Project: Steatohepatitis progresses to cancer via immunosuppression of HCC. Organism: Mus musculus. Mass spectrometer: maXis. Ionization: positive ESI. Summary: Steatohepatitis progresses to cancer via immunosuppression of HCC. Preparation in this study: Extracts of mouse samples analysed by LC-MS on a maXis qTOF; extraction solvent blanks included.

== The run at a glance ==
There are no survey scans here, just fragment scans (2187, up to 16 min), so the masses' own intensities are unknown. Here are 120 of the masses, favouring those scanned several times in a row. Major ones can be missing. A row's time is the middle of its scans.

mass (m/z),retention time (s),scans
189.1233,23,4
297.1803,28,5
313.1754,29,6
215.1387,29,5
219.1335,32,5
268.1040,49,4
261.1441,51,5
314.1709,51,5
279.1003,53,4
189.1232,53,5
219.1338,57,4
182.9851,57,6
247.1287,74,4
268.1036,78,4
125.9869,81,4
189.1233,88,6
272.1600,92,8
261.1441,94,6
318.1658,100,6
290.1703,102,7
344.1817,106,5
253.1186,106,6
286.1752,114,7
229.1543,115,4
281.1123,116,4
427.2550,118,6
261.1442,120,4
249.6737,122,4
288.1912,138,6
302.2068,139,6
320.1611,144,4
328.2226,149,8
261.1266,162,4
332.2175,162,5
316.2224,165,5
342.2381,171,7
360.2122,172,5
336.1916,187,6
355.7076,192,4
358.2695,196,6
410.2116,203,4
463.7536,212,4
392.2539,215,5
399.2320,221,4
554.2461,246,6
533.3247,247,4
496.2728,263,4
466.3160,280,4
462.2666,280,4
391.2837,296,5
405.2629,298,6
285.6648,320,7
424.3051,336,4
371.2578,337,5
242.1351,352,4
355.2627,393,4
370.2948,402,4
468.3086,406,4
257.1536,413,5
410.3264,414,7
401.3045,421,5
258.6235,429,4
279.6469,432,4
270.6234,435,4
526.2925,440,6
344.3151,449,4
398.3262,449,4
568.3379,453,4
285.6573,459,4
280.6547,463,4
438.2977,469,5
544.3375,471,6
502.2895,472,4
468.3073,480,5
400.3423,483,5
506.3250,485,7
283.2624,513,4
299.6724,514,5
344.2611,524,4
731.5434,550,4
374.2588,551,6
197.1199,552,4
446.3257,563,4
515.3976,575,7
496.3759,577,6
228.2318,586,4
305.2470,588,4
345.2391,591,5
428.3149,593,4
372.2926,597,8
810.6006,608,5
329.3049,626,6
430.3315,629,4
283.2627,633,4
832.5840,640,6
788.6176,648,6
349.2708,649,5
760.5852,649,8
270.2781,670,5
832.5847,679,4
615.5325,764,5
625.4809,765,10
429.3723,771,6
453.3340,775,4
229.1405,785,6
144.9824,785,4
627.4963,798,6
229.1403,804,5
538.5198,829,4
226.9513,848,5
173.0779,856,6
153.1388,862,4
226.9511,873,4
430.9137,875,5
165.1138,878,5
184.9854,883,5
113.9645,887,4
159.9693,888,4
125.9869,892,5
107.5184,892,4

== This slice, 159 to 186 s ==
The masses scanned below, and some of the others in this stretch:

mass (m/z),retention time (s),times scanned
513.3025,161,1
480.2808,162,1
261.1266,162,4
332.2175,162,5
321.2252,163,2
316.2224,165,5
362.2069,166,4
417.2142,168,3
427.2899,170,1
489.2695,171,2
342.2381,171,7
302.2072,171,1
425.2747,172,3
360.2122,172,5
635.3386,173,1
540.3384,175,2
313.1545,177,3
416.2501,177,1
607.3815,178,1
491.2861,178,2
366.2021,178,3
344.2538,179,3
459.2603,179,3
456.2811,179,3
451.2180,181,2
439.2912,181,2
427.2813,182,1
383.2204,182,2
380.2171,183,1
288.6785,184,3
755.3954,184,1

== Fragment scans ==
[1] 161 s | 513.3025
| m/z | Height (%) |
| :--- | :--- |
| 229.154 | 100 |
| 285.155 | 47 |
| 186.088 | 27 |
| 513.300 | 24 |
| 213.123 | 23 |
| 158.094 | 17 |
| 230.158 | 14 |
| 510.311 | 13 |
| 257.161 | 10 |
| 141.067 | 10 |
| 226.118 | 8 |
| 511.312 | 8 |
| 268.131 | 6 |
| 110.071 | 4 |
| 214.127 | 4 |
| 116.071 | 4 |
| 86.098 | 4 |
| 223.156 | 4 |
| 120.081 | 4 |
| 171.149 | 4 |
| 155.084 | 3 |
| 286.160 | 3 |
Likely formula C23H40N6O7 ([M+H]+, ion C23H41N6O7+).
Assigned peaks:
- 110.071 = C5H8N3+
- 186.088 = C7H12N3O3+
- 213.123 = C10H17N2O3+
- 226.118 = C10H16N3O3+
- 229.154 = C11H21N2O3+
- 257.161 = C11H21N4O3+
- 285.155 = C12H21N4O4+
- 513.300 = C23H41N6O7+ (precursor)

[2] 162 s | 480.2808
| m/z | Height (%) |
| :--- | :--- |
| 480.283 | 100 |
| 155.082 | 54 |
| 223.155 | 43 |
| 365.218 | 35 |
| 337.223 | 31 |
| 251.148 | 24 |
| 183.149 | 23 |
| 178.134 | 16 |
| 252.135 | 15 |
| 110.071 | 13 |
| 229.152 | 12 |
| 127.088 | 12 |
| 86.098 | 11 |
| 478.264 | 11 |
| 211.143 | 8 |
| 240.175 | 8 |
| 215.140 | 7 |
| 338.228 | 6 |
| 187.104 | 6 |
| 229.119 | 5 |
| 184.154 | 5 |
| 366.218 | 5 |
Tentatively CCC(C)C(NC(=O)C1CCCN1C(=O)CNC(=O)C1CCCN1)C(=O)N1CCCC1C(=O)O or a related isomer (C23H37N5O6, [M+H]+).
Structure candidates for C23H37N5O6 [M+H]+, most likely first:
- 0.35 CCC(C)C(NC(=O)C1CCCN1C(=O)CNC(=O)C1CCCN1)C(=O)N1CCCC1C(=O)O
- 0.04 CC(C)CC(NC(=O)C1CCCN1C(=O)CNC(=O)C1CCCN1)C(=O)N1CCCC1C(=O)O (in silico)
- 0.61 something else
Assigned peaks:
- 110.071 = C5H8N3+
- 155.082 = C7H11N2O2+
- 178.134 = C10H16N3+
- 183.149 = C10H19N2O+
- 211.143 = C9H17N5O+•
- 215.140 = C10H19N2O3+
- 229.119 = C10H17N2O4+
- 240.175 = C17H22N+
- 252.135 = C12H18N3O3+
- 337.223 = C17H29N4O3+
- 365.218 = C18H29N4O4+
- 366.218 = C22H28N3O2+
- 480.283 = C23H38N5O6+ (precursor)

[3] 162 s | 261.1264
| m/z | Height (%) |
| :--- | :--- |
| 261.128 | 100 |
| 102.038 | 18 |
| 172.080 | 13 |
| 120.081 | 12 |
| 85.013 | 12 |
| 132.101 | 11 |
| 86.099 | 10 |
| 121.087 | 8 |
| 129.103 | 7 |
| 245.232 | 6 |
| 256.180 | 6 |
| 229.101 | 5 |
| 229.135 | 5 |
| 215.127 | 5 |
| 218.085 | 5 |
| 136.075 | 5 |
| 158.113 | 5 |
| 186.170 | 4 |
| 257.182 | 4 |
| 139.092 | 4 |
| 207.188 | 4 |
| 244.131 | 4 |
Best ion formula, uncertain: C11H21N2O3S+. This scan alone may not settle the call.

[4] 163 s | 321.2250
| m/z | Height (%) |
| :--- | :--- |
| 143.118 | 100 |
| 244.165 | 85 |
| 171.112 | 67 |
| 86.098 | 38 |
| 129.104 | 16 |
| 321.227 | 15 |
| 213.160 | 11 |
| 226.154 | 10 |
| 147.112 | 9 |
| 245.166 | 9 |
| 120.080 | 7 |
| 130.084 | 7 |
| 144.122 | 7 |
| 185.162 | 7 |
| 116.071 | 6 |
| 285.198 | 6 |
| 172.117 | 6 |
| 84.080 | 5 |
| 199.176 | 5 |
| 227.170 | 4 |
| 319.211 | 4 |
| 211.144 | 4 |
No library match. No formula scored well. Low-mass fragments fit 147.112 C6H15N2O2+, 143.118 C7H15N2O+, 120.080 C8H10N+, 116.071 C5H10NO2+.

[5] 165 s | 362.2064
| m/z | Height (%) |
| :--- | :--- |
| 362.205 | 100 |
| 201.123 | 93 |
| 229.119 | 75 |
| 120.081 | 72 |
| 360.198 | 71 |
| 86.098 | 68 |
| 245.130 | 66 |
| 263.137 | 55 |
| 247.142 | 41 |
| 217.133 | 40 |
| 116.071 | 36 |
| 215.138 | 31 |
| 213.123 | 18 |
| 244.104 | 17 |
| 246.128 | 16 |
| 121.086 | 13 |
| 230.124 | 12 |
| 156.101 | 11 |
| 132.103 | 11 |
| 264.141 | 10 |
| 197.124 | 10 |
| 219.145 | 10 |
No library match. Candidate ion formulas, none certain: C19H28N3O4+, score 0.39. Low-mass fragments fit 120.081 C8H10N+, 116.071 C5H10NO2+.

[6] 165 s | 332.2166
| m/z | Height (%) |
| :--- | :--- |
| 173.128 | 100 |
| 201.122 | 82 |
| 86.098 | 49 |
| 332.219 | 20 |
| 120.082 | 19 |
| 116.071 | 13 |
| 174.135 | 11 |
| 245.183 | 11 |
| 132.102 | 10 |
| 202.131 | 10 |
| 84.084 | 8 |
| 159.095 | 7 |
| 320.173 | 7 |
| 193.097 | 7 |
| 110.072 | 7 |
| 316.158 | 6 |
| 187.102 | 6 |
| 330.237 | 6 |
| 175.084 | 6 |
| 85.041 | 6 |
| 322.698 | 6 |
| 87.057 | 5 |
Best ion formula, uncertain: C15H30N3O5+. This scan alone may not settle the call.

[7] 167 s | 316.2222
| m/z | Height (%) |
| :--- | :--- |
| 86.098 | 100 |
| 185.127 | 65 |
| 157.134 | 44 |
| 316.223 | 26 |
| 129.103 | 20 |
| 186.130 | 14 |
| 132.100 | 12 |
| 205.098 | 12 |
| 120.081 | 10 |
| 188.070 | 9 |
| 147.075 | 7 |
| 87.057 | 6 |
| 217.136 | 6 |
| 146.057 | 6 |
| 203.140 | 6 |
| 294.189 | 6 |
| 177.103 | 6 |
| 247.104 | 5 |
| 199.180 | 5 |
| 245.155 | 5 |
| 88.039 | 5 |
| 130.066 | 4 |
Best ion formula, uncertain: C15H30N3O4+. This scan alone may not settle the call.

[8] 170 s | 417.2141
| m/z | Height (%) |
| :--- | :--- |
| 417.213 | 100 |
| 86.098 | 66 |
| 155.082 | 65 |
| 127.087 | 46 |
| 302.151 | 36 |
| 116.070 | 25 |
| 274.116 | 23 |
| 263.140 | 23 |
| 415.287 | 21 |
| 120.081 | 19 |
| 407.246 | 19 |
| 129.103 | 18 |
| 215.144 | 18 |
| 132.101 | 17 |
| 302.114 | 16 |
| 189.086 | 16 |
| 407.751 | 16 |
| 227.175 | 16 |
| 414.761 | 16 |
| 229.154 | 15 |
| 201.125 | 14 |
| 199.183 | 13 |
Likely formula C21H28N4O5 ([M+H]+, ion C21H29N4O5+). This scan alone may not settle the call.
Structure candidates for C21H28N4O5 [M+H]+, most likely first:
- 0.12 NCC(=O)N1CCCC1C(=O)NC(Cc1ccccc1)C(=O)N1CCCC1C(=O)O (in silico)
- 0.88 something else
Assigned peaks:
- 116.070 = C5H10NO2+
- 120.081 = C8H10N+
- 127.087 = C6H11N2O+
- 155.082 = C7H11N2O2+
- 189.086 = C7H13N2O4+
- 201.125 = C12H15N3+•
- 227.175 = C12H23N2O2+
- 229.154 = C11H21N2O3+
- 263.140 = C14H19N2O3+
- 302.114 = C15H16N3O4+
- 302.151 = C16H20N3O3+
- 417.213 = C21H29N4O5+ (precursor)

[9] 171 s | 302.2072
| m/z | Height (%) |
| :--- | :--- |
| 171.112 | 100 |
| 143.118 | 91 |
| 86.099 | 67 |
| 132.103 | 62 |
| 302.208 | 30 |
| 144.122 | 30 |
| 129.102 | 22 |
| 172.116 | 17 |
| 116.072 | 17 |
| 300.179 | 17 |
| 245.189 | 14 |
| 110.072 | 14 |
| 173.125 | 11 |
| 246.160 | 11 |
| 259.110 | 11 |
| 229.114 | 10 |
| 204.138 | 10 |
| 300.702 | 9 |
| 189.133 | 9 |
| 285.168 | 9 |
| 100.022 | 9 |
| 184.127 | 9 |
Best ion formula, uncertain: C14H28N3O4+. This scan alone may not settle the call.
Structure candidates for C14H27N3O4 [M+H]+, most likely first:
- 0.15 Gly-Leu-Leu, CC(C)CC(NC(=O)C(CC(C)C)NC(=O)CN)C(=O)O
- 0.08 Gly-Ile-Leu, CCC(C)C(NC(=O)CN)C(=O)NC(CC(C)C)C(=O)O
- 0.06 Gly-Leu-Ile, CCC(C)C(NC(=O)C(CC(C)C)NC(=O)CN)C(=O)O
- 0.04 Gly-Ile-Ile, CCC(C)C(NC(=O)C(NC(=O)CN)C(C)CC)C(=O)O
- 0.04 CC(C)CC(N)C(=O)NCC(=O)NC(CC(C)C)C(=O)O
- 0.63 something else
Assigned peaks:
- 129.102 = C6H13N2O+
- 132.103 = C6H14NO2+
- 143.118 = C7H15N2O+
- 171.112 = C8H15N2O2+
- 204.138 = C13H18NO+
- 302.208 = C14H28N3O4+ (precursor)

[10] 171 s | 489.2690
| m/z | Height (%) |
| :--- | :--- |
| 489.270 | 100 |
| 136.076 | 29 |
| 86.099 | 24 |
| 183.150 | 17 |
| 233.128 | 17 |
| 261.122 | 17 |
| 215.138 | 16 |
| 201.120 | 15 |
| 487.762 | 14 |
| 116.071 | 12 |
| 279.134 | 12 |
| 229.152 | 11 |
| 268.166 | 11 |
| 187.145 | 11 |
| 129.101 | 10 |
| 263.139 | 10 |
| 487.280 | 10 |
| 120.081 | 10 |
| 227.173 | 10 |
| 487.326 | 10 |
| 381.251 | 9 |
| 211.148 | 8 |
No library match. No formula scored well. Low-mass fragments fit 136.076 C8H10NO+, 120.081 C8H10N+, 116.071 C5H10NO2+.

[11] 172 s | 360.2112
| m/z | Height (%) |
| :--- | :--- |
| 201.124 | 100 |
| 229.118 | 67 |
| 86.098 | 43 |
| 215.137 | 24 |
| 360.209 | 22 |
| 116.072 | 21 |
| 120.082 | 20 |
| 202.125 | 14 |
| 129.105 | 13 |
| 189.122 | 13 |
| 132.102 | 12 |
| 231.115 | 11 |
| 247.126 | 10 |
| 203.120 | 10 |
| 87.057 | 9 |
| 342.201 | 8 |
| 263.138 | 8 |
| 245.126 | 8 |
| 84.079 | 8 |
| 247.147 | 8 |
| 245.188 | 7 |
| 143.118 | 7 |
Likely formula C16H29N3O6 ([M+H]+, ion C16H30N3O6+). This scan alone may not settle the call.
Structure candidates for C16H29N3O6 [M+H]+, most likely first:
- 0.12 Leu-Asp-Leu, CC(C)CC(N)C(=O)NC(CC(=O)O)C(=O)NC(CC(C)C)C(=O)O
- 0.09 Asp-Ile-Ile, CCC(C)C(NC(=O)C(NC(=O)C(N)CC(=O)O)C(C)CC)C(=O)O
- 0.09 Leu-Asp-Ile, CCC(C)C(NC(=O)C(CC(=O)O)NC(=O)C(N)CC(C)C)C(=O)O
- 0.06 Ile-Asp-Ile, CCC(C)C(N)C(=O)NC(CC(=O)O)C(=O)NC(C(=O)O)C(C)CC
- 0.04 Asp-Leu-Ile, CCC(C)C(NC(=O)C(CC(C)C)NC(=O)C(N)CC(=O)O)C(=O)O
- 0.60 something else
Assigned peaks:
- 116.072 = C5H10NO2+
- 120.082 = C8H10N+
- 132.102 = C6H14NO2+
- 143.118 = C7H15N2O+
- 201.124 = C9H17N2O3+
- 229.118 = C10H17N2O4+
- 342.201 = C16H28N3O5+ loss of H2O
- 360.209 = C16H30N3O6+ (precursor)

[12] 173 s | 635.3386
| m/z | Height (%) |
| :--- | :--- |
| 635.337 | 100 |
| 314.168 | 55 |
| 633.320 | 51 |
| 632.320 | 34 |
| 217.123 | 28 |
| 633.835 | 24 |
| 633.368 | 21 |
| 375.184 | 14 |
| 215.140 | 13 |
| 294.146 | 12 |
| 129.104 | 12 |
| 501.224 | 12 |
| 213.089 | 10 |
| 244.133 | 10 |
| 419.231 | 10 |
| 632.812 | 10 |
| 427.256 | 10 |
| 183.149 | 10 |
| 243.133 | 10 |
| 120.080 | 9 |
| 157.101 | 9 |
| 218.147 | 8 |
Best ion formula, uncertain: C30H47N6O9+. This scan alone may not settle the call.
Assigned peaks:
- 120.080 = C8H10N+
- 157.101 = C12H13+
- 183.149 = C10H19N2O+
- 213.089 = C10H9N6+
- 215.140 = C10H19N2O3+
- 217.123 = C14H17O2+
- 243.133 = C11H19N2O4+
- 244.133 = C15H18NO2+
- 294.146 = C14H20N3O4+
- 375.184 = C10H27N6O9+
- 427.256 = C20H35N4O6+
- 501.224 = C26H33N2O8+
- 635.337 = C30H47N6O9+ (precursor)

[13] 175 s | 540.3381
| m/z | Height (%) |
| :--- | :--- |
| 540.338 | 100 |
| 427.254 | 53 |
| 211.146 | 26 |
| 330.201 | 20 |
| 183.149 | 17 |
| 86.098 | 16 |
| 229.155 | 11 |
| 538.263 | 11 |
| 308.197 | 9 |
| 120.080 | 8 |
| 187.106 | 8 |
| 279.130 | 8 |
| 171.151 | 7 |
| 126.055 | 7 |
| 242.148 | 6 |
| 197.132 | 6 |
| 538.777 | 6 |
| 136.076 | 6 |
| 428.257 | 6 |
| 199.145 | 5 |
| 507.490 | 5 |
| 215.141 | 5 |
Best ion formula, uncertain: C26H46N5O7+.
Structure candidates for C26H45N5O7 [M+H]+, most likely first:
- 0.11 CCC(C)C(N)C(=O)N1CCCC1C(=O)N1CCCC1C(=O)NC(C(=O)NC(C(=O)O)C(C)O)C(C)CC (in silico)
- 0.07 CCC(C)C(N)C(=O)N1CCCC1C(=O)N1CCCC1C(=O)NC(CC(C)C)C(=O)NC(C(=O)O)C(C)O
- 0.82 something else
Assigned peaks:
- 126.055 = C6H8NO2+
- 136.076 = C8H10NO+
- 183.149 = C10H19N2O+
- 197.132 = C15H17+
- 229.155 = C11H21N2O3+
- 279.130 = C9H19N4O6+
- 308.197 = C16H26N3O3+
- 427.254 = C20H35N4O6+
- 540.338 = C26H46N5O7+ (precursor)

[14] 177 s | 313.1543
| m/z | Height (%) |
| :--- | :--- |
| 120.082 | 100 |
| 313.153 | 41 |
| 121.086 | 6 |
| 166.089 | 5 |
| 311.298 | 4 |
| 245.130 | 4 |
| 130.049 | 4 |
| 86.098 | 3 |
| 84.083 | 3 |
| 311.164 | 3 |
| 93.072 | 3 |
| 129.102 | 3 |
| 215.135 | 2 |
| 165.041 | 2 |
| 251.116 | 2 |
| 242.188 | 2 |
Tentatively Phe-Phe, NC(Cc1ccccc1)C(=O)NC(Cc1ccccc1)C(=O)O or a related isomer (C18H20N2O3, [M+H]+). This scan alone may not settle the call.
Assigned peaks:
- 120.082 = C8H10N+
- 313.153 = C18H21N2O3+ (precursor)

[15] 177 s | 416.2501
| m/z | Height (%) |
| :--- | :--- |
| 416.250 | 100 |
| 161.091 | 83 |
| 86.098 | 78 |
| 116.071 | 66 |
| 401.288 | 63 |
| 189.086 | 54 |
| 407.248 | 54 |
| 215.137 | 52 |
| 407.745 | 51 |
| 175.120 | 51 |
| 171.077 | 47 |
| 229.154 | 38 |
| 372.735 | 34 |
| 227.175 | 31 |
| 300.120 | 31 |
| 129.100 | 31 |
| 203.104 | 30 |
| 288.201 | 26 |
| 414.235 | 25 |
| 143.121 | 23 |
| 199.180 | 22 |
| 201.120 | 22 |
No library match. No formula scored well. Low-mass fragments fit 171.077 C7H11N2O3+, 116.071 C5H10NO2+.

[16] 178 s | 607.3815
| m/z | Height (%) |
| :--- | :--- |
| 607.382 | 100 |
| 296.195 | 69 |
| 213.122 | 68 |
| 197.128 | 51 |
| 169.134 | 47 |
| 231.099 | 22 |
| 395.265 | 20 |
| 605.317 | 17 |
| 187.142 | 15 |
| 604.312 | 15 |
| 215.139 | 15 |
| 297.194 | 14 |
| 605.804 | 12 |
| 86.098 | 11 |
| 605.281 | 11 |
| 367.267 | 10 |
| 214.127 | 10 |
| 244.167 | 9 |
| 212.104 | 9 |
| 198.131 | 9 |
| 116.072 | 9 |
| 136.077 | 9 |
Best ion formula, uncertain: C30H51N6O7+.
Structure candidates for C30H50N6O7 [M+H]+, most likely first:
- 0.32 CC(C)C(NC(=O)C1CCCN1)C(=O)NC(C(=O)NC(C(=O)N1CCCC1C(=O)N1CCCC1C(=O)O)C(C)C)C(C)C
- 0.68 something else
Assigned peaks:
- 169.134 = C9H17N2O+
- 197.128 = C10H17N2O2+
- 212.104 = C9H14N3O3+
- 213.122 = C8H15N5O2+•
- 215.139 = C10H19N2O3+
- 231.099 = C10H11N6O+
- 367.267 = C14H35N6O5+
- 395.265 = C20H35N4O4+
- 607.382 = C30H51N6O7+ (precursor)

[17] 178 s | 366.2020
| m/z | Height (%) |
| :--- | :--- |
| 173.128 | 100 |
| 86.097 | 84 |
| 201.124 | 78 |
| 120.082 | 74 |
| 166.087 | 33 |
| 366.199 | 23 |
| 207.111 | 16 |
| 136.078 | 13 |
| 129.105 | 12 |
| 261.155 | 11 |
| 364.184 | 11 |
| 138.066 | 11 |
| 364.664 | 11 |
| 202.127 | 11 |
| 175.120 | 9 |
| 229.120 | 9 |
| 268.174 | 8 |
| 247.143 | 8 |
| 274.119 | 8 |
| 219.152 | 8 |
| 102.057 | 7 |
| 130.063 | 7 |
Likely formula C18H27N3O5 ([M+H]+, ion C18H28N3O5+).
Structure candidates for C18H27N3O5 [M+H]+, most likely first:
- 0.15 Leu-Ser-Phe, CC(C)CC(N)C(=O)NC(CO)C(=O)NC(Cc1ccccc1)C(=O)O
- 0.13 Ser-Leu-Phe, CC(C)CC(NC(=O)C(N)CO)C(=O)NC(Cc1ccccc1)C(=O)O
- 0.11 Ser-Ile-Phe, CCC(C)C(NC(=O)C(N)CO)C(=O)NC(Cc1ccccc1)C(=O)O
- 0.05 Thr-Val-Phe, CC(C)C(NC(=O)C(N)C(C)O)C(=O)NC(Cc1ccccc1)C(=O)O
- 0.05 CC(C)CC(NC(=O)C(O)CN)C(=O)NC(Cc1ccccc1)C(=O)O
- 0.51 something else
Assigned peaks:
- 86.097 = C5H12N+
- 120.082 = C8H10N+
- 138.066 = C6H8N3O+
- 166.087 = C9H12NO2+
- 173.128 = C8H17N2O2+
- 201.124 = C9H17N2O3+
- 366.199 = C18H28N3O5+ (precursor)

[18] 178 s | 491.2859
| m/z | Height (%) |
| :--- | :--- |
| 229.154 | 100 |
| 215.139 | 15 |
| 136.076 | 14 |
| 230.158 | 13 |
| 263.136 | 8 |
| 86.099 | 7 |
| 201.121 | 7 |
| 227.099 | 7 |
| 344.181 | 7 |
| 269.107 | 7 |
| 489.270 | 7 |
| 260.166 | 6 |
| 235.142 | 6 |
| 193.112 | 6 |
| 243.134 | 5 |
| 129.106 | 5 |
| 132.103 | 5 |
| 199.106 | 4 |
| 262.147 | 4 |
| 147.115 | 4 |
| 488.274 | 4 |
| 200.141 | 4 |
Likely formula C25H38N4O6 ([M+H]+, ion C25H39N4O6+).
Structure candidates for C25H38N4O6 [M+H]+, most likely first:
- 0.22 tyrosyl-l-valyl-l-prolyl-l-leucine, CC(C)CC(NC(=O)C1CCCN1C(=O)C(NC(=O)C(N)Cc1ccc(O)cc1)C(C)C)C(=O)O
- 0.03 CCC(C)C(NC(=O)C1CCCN1C(=O)C(Cc1ccc(O)cc1)NC(=O)C(N)C(C)C)C(=O)O (in silico)
- 0.03 CCC(C)C(NC(=O)C1CCCN1C(=O)C(NC(=O)C(N)Cc1ccc(O)cc1)C(C)C)C(=O)O (in silico)
- 0.72 something else
Assigned peaks:
- 132.103 = C6H14NO2+
- 136.076 = C8H10NO+
- 215.139 = C10H19N2O3+
- 227.099 = C5H15N4O6+
- 229.154 = C11H21N2O3+
- 243.134 = C11H19N2O4+
- 260.166 = C16H22NO2+
- 263.136 = C9H19N4O5+
- 269.107 = C19H13N2+
- 344.181 = C15H26N3O6+

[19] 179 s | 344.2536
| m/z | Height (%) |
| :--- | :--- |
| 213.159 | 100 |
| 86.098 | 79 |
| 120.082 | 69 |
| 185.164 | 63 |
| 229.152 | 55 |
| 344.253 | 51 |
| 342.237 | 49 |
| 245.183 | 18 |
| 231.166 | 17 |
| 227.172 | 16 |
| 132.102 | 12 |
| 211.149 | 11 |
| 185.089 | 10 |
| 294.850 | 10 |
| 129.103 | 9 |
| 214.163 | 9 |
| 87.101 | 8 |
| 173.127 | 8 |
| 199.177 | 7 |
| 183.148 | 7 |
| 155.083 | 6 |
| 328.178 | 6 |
Composition C17H34N3O4+; not identified further. This scan alone may not settle the call.

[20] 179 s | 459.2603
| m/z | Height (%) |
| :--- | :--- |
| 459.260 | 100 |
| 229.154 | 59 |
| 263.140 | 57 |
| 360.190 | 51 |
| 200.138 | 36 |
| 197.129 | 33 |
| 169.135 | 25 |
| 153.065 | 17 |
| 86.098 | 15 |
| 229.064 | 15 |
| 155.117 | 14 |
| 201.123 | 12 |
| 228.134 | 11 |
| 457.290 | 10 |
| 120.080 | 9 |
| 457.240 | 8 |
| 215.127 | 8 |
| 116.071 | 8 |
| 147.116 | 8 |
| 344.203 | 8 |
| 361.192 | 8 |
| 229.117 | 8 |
Likely formula C24H34N4O5 ([M+H]+, ion C24H35N4O5+).
Assigned peaks:
- 116.071 = C5H10NO2+
- 120.080 = C8H10N+
- 153.065 = C7H9N2O2+
- 197.129 = C10H17N2O2+
- 201.123 = C9H17N2O3+
- 228.134 = C10H18N3O3+
- 229.154 = C11H21N2O3+
- 263.140 = C14H19N2O3+
- 459.260 = C24H35N4O5+ (precursor)

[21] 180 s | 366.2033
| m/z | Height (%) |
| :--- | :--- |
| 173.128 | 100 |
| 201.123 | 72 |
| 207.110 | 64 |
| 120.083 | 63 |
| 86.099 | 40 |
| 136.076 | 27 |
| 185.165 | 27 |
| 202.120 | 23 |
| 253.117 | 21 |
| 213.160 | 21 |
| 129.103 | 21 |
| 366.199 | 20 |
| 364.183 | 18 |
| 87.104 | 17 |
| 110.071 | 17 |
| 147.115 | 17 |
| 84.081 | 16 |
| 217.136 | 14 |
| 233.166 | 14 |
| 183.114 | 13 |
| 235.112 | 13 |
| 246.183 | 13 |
Likely formula C18H27N3O5 ([M+H]+, ion C18H28N3O5+). This scan alone may not settle the call.
Structure candidates for C18H27N3O5 [M+H]+, most likely first:
- 0.12 Leu-Ser-Phe, CC(C)CC(N)C(=O)NC(CO)C(=O)NC(Cc1ccccc1)C(=O)O
- 0.10 Ser-Leu-Phe, CC(C)CC(NC(=O)C(N)CO)C(=O)NC(Cc1ccccc1)C(=O)O
- 0.09 Ser-Ile-Phe, CCC(C)C(NC(=O)C(N)CO)C(=O)NC(Cc1ccccc1)C(=O)O
- 0.04 Thr-Val-Phe, CC(C)C(NC(=O)C(N)C(C)O)C(=O)NC(Cc1ccccc1)C(=O)O
- 0.04 CC(C)CC(NC(=O)C(O)CN)C(=O)NC(Cc1ccccc1)C(=O)O
- 0.61 something else
Assigned peaks:
- 84.081 = C5H10N+
- 110.071 = C5H8N3+
- 129.103 = C6H13N2O+
- 136.076 = C8H10NO+
- 183.114 = C9H15N2O2+
- 185.165 = C10H21N2O+
- 201.123 = C9H17N2O3+
- 213.160 = C11H21N2O2+
- 233.166 = C14H21N2O+
- 235.112 = C17H15O+
- 253.117 = C12H17N2O4+
- 366.199 = C18H28N3O5+ (precursor)

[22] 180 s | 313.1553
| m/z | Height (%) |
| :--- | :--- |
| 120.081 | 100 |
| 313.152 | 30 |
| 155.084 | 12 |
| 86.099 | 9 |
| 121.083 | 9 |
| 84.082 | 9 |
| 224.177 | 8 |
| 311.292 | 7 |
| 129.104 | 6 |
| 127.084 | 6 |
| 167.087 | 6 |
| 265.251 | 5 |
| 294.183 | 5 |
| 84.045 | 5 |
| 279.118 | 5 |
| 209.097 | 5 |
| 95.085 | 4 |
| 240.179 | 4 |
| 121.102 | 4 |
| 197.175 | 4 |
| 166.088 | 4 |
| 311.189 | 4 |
Tentatively Phe-Phe, NC(Cc1ccccc1)C(=O)NC(Cc1ccccc1)C(=O)O or a related isomer (C18H20N2O3, [M+H]+).
Assigned peaks:
- 84.045 = C4H6NO+
- 84.082 = C5H10N+
- 95.085 = C7H11+
- 120.081 = C8H10N+
- 209.097 = C15H13O+
- 313.152 = C18H21N2O3+ (precursor)

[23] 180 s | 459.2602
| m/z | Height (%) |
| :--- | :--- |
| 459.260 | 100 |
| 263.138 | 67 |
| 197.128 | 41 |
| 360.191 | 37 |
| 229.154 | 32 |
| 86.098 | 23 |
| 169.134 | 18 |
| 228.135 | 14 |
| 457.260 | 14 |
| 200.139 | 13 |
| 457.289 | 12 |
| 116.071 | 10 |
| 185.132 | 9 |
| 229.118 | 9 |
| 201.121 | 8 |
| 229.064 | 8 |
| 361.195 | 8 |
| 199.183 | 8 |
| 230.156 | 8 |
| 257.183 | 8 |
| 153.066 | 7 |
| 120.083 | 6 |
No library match. No formula scored well. Low-mass fragments fit 169.134 C9H17N2O+, 116.071 C5H10NO2+.

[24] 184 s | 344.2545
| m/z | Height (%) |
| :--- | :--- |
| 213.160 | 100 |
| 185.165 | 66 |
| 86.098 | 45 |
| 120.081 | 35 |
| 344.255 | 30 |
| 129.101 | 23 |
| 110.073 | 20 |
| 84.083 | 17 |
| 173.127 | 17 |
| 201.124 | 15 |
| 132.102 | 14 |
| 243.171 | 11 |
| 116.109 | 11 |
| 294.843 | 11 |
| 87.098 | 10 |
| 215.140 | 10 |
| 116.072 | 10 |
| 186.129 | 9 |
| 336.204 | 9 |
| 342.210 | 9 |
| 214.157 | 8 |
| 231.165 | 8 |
Likely formula C17H33N3O4 ([M+H]+, ion C17H34N3O4+). This scan alone may not settle the call.
Structure candidates for C17H33N3O4 [M+H]+, most likely first:
- 0.25 Val-Ile-Ile, CCC(C)C(NC(=O)C(NC(=O)C(N)C(C)C)C(C)CC)C(=O)O
- 0.05 Val-Ile-Leu, CCC(C)C(NC(=O)C(N)C(C)C)C(=O)NC(CC(C)C)C(=O)O
- 0.03 Ile-Val-Ile, CCC(C)C(N)C(=O)NC(C(=O)NC(C(=O)O)C(C)CC)C(C)C
- 0.03 Ile-Val-Leu, CCC(C)C(N)C(=O)NC(C(=O)NC(CC(C)C)C(=O)O)C(C)C
- 0.03 Leu-Val-Ile, CCC(C)C(NC(=O)C(NC(=O)C(N)CC(C)C)C(C)C)C(=O)O
- 0.61 something else
Assigned peaks:
- 120.081 = C8H10N+
- 132.102 = C6H14NO2+
- 185.165 = C10H21N2O+
- 201.124 = C9H17N2O3+
- 213.160 = C11H21N2O2+
- 215.140 = C10H19N2O3+
- 243.171 = C12H23N2O3+
- 344.255 = C17H34N3O4+ (precursor)

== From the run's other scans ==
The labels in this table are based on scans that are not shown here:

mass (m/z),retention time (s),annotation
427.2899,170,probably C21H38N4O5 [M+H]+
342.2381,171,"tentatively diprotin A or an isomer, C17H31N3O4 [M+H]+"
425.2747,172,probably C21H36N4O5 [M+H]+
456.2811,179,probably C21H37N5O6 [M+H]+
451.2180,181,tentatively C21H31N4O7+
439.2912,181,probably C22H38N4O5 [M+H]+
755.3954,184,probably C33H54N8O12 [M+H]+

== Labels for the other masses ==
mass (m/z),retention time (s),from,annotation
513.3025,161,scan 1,probably C23H40N6O7 [M+H]+
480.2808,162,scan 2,"tentatively CCC(C)C(NC(=O)C1CCCN1C(=O)CNC(=O)C1CCCN1)C(=O)N1CCCC1C(=O)O or an isomer, C23H37N5O6 [M+H]+"
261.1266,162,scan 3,tentatively C11H21N2O3S+
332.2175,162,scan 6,tentatively C15H30N3O5+
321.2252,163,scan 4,unknown
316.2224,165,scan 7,tentatively C15H30N3O4+
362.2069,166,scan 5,unknown
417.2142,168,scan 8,probably C21H28N4O5 [M+H]+
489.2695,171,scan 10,unknown
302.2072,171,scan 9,tentatively C14H28N3O4+
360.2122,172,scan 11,probably C16H29N3O6 [M+H]+
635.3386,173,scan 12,tentatively C30H47N6O9+
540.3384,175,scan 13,tentatively C26H46N5O7+
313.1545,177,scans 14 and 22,"tentatively Phe-Phe or an isomer, C18H20N2O3 [M+H]+"
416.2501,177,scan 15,unknown
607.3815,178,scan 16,tentatively C30H51N6O7+
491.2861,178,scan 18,probably C25H38N4O6 [M+H]+
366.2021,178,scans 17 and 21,probably C18H27N3O5 [M+H]+
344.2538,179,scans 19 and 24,probably C17H33N3O4 [M+H]+
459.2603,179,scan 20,probably C24H34N4O5 [M+H]+
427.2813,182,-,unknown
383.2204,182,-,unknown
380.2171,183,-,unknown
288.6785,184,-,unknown